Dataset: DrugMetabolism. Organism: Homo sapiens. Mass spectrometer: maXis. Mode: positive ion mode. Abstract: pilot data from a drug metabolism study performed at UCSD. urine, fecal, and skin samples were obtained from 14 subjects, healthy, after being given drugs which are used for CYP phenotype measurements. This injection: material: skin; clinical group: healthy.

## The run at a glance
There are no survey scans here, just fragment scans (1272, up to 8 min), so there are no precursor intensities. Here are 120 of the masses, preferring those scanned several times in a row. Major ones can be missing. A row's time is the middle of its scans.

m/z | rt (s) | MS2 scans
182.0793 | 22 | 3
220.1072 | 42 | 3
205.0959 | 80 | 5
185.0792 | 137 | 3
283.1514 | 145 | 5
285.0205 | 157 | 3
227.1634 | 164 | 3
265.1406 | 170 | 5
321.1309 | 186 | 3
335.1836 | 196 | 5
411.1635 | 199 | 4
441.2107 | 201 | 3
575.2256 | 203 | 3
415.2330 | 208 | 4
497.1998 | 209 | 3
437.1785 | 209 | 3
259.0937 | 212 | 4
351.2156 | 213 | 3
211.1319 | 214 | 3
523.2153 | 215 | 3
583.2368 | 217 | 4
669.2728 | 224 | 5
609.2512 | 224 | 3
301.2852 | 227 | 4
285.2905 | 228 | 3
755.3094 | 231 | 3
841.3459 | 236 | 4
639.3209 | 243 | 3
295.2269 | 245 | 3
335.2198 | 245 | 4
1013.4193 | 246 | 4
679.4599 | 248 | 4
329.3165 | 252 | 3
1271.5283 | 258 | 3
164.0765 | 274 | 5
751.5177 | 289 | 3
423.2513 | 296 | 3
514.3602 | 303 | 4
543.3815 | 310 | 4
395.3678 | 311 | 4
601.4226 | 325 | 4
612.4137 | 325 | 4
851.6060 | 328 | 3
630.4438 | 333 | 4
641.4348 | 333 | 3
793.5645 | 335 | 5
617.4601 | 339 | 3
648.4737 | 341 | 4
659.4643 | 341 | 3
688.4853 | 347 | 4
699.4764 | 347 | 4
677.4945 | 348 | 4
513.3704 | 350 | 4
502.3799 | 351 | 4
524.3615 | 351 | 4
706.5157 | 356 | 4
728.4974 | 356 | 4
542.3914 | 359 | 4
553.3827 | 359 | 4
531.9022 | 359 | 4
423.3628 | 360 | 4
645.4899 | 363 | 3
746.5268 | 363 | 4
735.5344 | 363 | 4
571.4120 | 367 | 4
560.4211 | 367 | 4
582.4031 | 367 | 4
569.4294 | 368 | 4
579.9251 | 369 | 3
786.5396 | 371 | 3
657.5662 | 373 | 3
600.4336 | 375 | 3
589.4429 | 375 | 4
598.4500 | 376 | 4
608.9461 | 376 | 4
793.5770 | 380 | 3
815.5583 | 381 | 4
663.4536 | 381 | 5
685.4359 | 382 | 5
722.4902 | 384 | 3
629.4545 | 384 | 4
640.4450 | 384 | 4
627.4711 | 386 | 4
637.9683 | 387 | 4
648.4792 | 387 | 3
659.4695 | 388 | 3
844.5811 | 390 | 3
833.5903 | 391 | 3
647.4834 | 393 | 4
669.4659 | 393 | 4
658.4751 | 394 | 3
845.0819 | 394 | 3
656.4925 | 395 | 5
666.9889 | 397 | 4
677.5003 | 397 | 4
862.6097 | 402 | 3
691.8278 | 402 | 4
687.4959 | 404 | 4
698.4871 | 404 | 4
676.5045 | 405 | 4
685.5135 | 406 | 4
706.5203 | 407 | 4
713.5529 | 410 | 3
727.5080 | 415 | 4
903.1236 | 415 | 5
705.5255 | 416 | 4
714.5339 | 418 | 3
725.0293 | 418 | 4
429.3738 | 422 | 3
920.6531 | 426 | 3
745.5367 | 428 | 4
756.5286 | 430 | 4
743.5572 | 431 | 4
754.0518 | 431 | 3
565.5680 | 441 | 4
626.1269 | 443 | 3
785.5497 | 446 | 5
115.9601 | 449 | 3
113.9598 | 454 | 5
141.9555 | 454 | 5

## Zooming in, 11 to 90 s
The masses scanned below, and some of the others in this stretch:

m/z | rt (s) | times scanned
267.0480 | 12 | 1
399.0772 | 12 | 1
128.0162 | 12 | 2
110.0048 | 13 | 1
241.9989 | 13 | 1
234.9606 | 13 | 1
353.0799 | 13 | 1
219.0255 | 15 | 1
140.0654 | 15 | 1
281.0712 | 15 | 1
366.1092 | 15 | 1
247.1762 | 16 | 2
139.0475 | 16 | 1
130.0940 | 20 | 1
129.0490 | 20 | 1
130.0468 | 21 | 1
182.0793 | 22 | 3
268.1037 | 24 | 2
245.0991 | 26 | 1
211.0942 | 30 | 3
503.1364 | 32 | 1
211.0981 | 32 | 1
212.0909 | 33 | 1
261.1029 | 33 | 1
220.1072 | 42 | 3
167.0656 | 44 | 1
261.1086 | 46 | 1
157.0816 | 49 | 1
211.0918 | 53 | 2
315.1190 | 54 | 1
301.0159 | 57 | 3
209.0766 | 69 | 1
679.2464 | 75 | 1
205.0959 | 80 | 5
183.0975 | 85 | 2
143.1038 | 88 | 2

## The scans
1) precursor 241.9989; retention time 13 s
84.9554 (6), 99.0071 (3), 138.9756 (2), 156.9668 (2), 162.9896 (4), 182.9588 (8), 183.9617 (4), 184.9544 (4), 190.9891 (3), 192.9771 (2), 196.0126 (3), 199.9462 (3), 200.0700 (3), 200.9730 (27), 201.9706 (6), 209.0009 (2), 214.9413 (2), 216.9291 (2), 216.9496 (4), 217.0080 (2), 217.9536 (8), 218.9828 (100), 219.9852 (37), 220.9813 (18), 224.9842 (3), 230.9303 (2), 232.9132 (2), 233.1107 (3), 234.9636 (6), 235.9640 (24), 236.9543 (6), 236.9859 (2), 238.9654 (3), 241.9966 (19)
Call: Reads as inorganic or metal-containing ion. Estimated probability 0.80.

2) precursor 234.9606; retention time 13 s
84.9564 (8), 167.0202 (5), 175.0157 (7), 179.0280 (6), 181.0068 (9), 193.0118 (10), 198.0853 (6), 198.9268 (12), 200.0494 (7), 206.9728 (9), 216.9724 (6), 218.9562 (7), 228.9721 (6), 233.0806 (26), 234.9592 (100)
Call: Tentative composition C7H8BrO4+. A better scan would help confirm this.

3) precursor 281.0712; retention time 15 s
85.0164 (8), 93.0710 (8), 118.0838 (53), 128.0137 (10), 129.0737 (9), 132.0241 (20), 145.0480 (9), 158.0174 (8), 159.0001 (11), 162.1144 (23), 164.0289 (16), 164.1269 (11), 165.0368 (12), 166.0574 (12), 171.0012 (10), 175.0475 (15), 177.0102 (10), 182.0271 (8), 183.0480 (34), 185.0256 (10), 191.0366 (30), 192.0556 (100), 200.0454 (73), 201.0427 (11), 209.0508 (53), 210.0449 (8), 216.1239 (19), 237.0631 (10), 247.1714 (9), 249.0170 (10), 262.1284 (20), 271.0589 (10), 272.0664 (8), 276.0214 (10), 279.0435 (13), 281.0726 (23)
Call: Small ions: 93.0710 C7H9+. Ranked ion formulas (unconfirmed): C11H13N4O3S+ 0.10.

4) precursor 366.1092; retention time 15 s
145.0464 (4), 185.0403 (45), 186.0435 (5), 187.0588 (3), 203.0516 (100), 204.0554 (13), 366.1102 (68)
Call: Ranked ion formulas (unconfirmed): C19H16N3O5+ 0.19.

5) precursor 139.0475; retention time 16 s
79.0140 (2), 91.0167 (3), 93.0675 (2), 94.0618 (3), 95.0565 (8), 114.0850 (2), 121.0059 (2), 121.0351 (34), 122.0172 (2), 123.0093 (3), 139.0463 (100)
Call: The ion is C4H8N2NaO2+. A better scan would help confirm this. Estimated probability 0.97.
Peak assignments: 79.0140 = C3H4NaO+; 95.0565 = C3H8N2Na+; 121.0351 = C4H6N2NaO+; 139.0463 = precursor

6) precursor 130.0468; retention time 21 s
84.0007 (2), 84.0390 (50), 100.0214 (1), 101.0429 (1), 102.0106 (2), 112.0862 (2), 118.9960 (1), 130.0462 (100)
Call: The ion is C3H9NNaO3+. A better scan would help confirm this.

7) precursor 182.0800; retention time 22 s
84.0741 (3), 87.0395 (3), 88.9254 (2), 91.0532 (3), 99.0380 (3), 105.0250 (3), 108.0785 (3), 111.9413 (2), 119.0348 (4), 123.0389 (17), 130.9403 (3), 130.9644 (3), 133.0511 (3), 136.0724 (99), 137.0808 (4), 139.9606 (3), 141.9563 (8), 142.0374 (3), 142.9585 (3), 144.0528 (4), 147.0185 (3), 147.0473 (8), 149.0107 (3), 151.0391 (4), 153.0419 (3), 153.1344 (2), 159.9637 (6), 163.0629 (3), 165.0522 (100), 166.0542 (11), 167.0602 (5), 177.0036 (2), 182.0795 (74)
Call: The ion is C9H12NO3+. A better scan would help confirm this.

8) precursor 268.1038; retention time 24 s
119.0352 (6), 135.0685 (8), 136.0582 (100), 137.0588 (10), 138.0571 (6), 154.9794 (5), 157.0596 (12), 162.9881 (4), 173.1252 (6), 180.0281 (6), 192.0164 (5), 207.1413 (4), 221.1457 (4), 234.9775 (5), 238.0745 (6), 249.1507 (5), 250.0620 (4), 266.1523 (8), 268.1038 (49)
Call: C10H14N5O4+; most likely C10H13N5O4 as [M+H]+. No structure assigned. Estimated probability 0.76.
Peak assignments: 119.0352 = C5H3N4+; 157.0596 = C6H9N2O3+; 268.1038 = precursor
Ranked candidates for C10H13N5O4 [M+H]+: Adenosine, Nc1ncnc2c1ncn2C1OC(CO)C(O)C1O, p=0.17; other, p=0.83

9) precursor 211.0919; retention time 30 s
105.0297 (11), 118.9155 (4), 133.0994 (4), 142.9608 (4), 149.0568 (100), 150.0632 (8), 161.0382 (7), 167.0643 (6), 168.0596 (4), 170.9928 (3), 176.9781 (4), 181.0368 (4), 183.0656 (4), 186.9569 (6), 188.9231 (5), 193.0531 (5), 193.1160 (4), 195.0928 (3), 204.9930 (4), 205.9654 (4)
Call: Tentative composition C9H16NaO4+. A better scan would help confirm this. Estimated probability 0.77.
Peak assignments: 105.0297 = C5H6NaO+; 149.0568 = C7H10NaO2+

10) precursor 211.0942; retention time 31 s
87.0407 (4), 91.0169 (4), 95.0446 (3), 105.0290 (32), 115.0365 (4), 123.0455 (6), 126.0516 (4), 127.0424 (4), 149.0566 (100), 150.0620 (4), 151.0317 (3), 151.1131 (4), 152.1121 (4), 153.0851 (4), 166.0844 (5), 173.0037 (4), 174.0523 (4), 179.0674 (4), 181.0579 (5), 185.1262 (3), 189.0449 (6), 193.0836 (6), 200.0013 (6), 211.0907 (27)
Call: The ion is C11H15O4+. A better scan would help confirm this. Much of the strong signal is not assigned to this ion.

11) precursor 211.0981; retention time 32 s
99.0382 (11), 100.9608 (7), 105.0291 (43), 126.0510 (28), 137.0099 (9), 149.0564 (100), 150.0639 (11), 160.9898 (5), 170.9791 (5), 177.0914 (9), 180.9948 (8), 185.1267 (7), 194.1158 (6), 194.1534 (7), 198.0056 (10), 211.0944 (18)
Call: The ion is C11H15O4+. A better scan would help confirm this. Much of the strong signal is not assigned to this ion.

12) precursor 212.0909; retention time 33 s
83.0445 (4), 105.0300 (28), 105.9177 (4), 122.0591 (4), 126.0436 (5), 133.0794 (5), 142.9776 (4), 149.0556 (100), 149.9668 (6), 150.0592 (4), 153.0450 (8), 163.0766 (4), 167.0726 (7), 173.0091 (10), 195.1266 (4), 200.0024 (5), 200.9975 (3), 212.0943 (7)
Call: Tentative composition C10H14NO4+. A better scan would help confirm this. Much of the strong signal is not assigned to this ion.

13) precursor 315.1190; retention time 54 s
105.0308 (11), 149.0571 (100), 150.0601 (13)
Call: Tentative composition C18H19O5+. A better scan would help confirm this. Much of the strong signal is not assigned to this ion.

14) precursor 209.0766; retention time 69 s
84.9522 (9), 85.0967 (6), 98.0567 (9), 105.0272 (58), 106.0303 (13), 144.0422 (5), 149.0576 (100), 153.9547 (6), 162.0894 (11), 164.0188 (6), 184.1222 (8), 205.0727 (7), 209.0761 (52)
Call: Tentative composition C9H14NaO4+. A better scan would help confirm this. Estimated probability 0.74.
Peak assignments: 149.0576 = C7H10NaO2+; 209.0761 = precursor

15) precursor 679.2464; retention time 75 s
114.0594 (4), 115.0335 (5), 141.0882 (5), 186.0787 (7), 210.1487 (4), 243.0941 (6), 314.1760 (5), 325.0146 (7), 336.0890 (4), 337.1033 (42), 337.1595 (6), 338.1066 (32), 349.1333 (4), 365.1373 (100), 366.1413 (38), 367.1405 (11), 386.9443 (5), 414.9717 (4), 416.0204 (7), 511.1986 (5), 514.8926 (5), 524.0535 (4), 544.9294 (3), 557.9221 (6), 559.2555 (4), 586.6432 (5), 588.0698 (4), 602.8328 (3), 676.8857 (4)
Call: Tentative composition C35H35N8O5S+. A better scan would help confirm this. Estimated probability 0.56.
Peak assignments: 115.0335 = C4H7N2S+; 186.0787 = C6H12N5S+
Ranked candidates for C35H34N8O5S [M+H]+: [C-]#[N+]C(=Cc1cc2c(s1)-c1ccc(N(C)CCOC(=O)NCc3ccc(COc4nc(N)nc5nc[nH]c45)cc3)cc1C2(C)C)C(=O)OC, p=0.09; COC(=O)C(C#N)=Cc1cc2c(s1)-c1ccc(N(C)CCOC(=O)NCc3ccc(COc4nc(N)nc5nc[nH]c45)cc3)cc1C2(C)C, p=0.04; other, p=0.87

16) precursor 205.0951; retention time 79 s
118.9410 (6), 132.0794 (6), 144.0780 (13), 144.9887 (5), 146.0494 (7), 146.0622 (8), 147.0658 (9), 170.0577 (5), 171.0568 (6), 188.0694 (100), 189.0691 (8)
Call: [M+H]+ of C11H12N2O2; best candidate, uncertain: Tryptophan, NC(Cc1c[nH]c2ccccc12)C(=O)O. A better scan would help confirm this. Estimated probability 0.64.
Peak assignments: 132.0794 = C9H10N+; 170.0577 = C11H8NO+; 188.0694 = C11H10NO2+
Ranked candidates for C11H12N2O2 [M+H]+: Tryptophan, NC(Cc1c[nH]c2ccccc12)C(=O)O, p=0.64; other, p=0.36

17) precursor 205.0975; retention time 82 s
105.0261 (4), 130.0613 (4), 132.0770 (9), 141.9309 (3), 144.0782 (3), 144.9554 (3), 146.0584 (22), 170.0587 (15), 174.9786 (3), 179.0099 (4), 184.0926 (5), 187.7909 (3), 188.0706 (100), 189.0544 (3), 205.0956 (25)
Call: Putatively Tryptophan (C11H12N2O2, [M+H]+): NC(Cc1c[nH]c2ccccc12)C(=O)O Could also be O=C(O)CNCc1c[nH]c2ccccc12.
Peak assignments: 146.0584 = C9H8NO+; 170.0587 = C11H8NO+; 188.0706 = C11H10NO2+; 205.0956 = precursor

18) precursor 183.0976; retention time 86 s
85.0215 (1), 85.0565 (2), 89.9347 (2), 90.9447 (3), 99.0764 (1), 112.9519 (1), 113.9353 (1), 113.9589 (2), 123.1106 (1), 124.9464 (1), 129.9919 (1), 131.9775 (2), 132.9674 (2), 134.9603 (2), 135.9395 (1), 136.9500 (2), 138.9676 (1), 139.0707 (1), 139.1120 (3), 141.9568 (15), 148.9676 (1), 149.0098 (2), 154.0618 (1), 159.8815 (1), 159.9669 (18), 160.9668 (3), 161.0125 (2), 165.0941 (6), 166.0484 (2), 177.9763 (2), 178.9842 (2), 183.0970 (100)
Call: Reads as inorganic or metal-containing ion. A better scan would help confirm this. Estimated probability 0.78.

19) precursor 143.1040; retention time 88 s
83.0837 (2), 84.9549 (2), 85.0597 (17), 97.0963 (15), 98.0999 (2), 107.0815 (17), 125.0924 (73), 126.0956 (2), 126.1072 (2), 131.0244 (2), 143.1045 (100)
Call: Tentative composition C6H16NaO2+. This ion alone may not settle the call. Estimated probability 0.85.
Peak assignments: 125.0924 = C6H14NaO+; 143.1045 = precursor

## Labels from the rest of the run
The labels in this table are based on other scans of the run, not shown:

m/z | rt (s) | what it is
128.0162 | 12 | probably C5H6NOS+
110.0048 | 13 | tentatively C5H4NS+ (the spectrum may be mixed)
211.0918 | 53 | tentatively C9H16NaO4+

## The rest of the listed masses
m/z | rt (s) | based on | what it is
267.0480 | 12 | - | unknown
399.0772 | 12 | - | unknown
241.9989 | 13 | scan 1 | probably an inorganic or metal-containing ion
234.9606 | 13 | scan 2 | tentatively C7H8BrO4+
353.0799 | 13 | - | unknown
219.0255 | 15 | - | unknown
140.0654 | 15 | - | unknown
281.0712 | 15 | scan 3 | unknown
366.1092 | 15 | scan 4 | unknown
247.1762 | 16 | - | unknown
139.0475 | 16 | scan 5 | probably C4H8N2NaO2+
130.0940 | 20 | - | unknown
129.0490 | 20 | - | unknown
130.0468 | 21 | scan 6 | probably C3H9NNaO3+
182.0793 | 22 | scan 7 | probably C9H12NO3+
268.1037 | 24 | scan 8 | probably C10H13N5O4 [M+H]+
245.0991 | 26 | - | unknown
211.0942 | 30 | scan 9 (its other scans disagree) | tentatively C9H16NaO4+
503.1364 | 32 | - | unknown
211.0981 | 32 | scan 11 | probably C11H15O4+ (the spectrum may be mixed)
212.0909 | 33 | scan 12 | tentatively C10H14NO4+ (the spectrum may be mixed)
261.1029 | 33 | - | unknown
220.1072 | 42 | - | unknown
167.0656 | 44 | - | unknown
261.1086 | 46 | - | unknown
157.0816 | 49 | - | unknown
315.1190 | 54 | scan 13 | tentatively C18H19O5+ (the spectrum may be mixed)
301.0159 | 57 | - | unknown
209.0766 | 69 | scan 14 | tentatively C9H14NaO4+
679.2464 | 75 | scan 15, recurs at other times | tentatively C35H35N8O5S+ (perhaps background, or a peak's tail)
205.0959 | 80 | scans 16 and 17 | putatively Tryptophan or an isomer, C11H12N2O2 [M+H]+
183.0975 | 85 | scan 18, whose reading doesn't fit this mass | unknown
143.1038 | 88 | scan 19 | tentatively C6H16NaO2+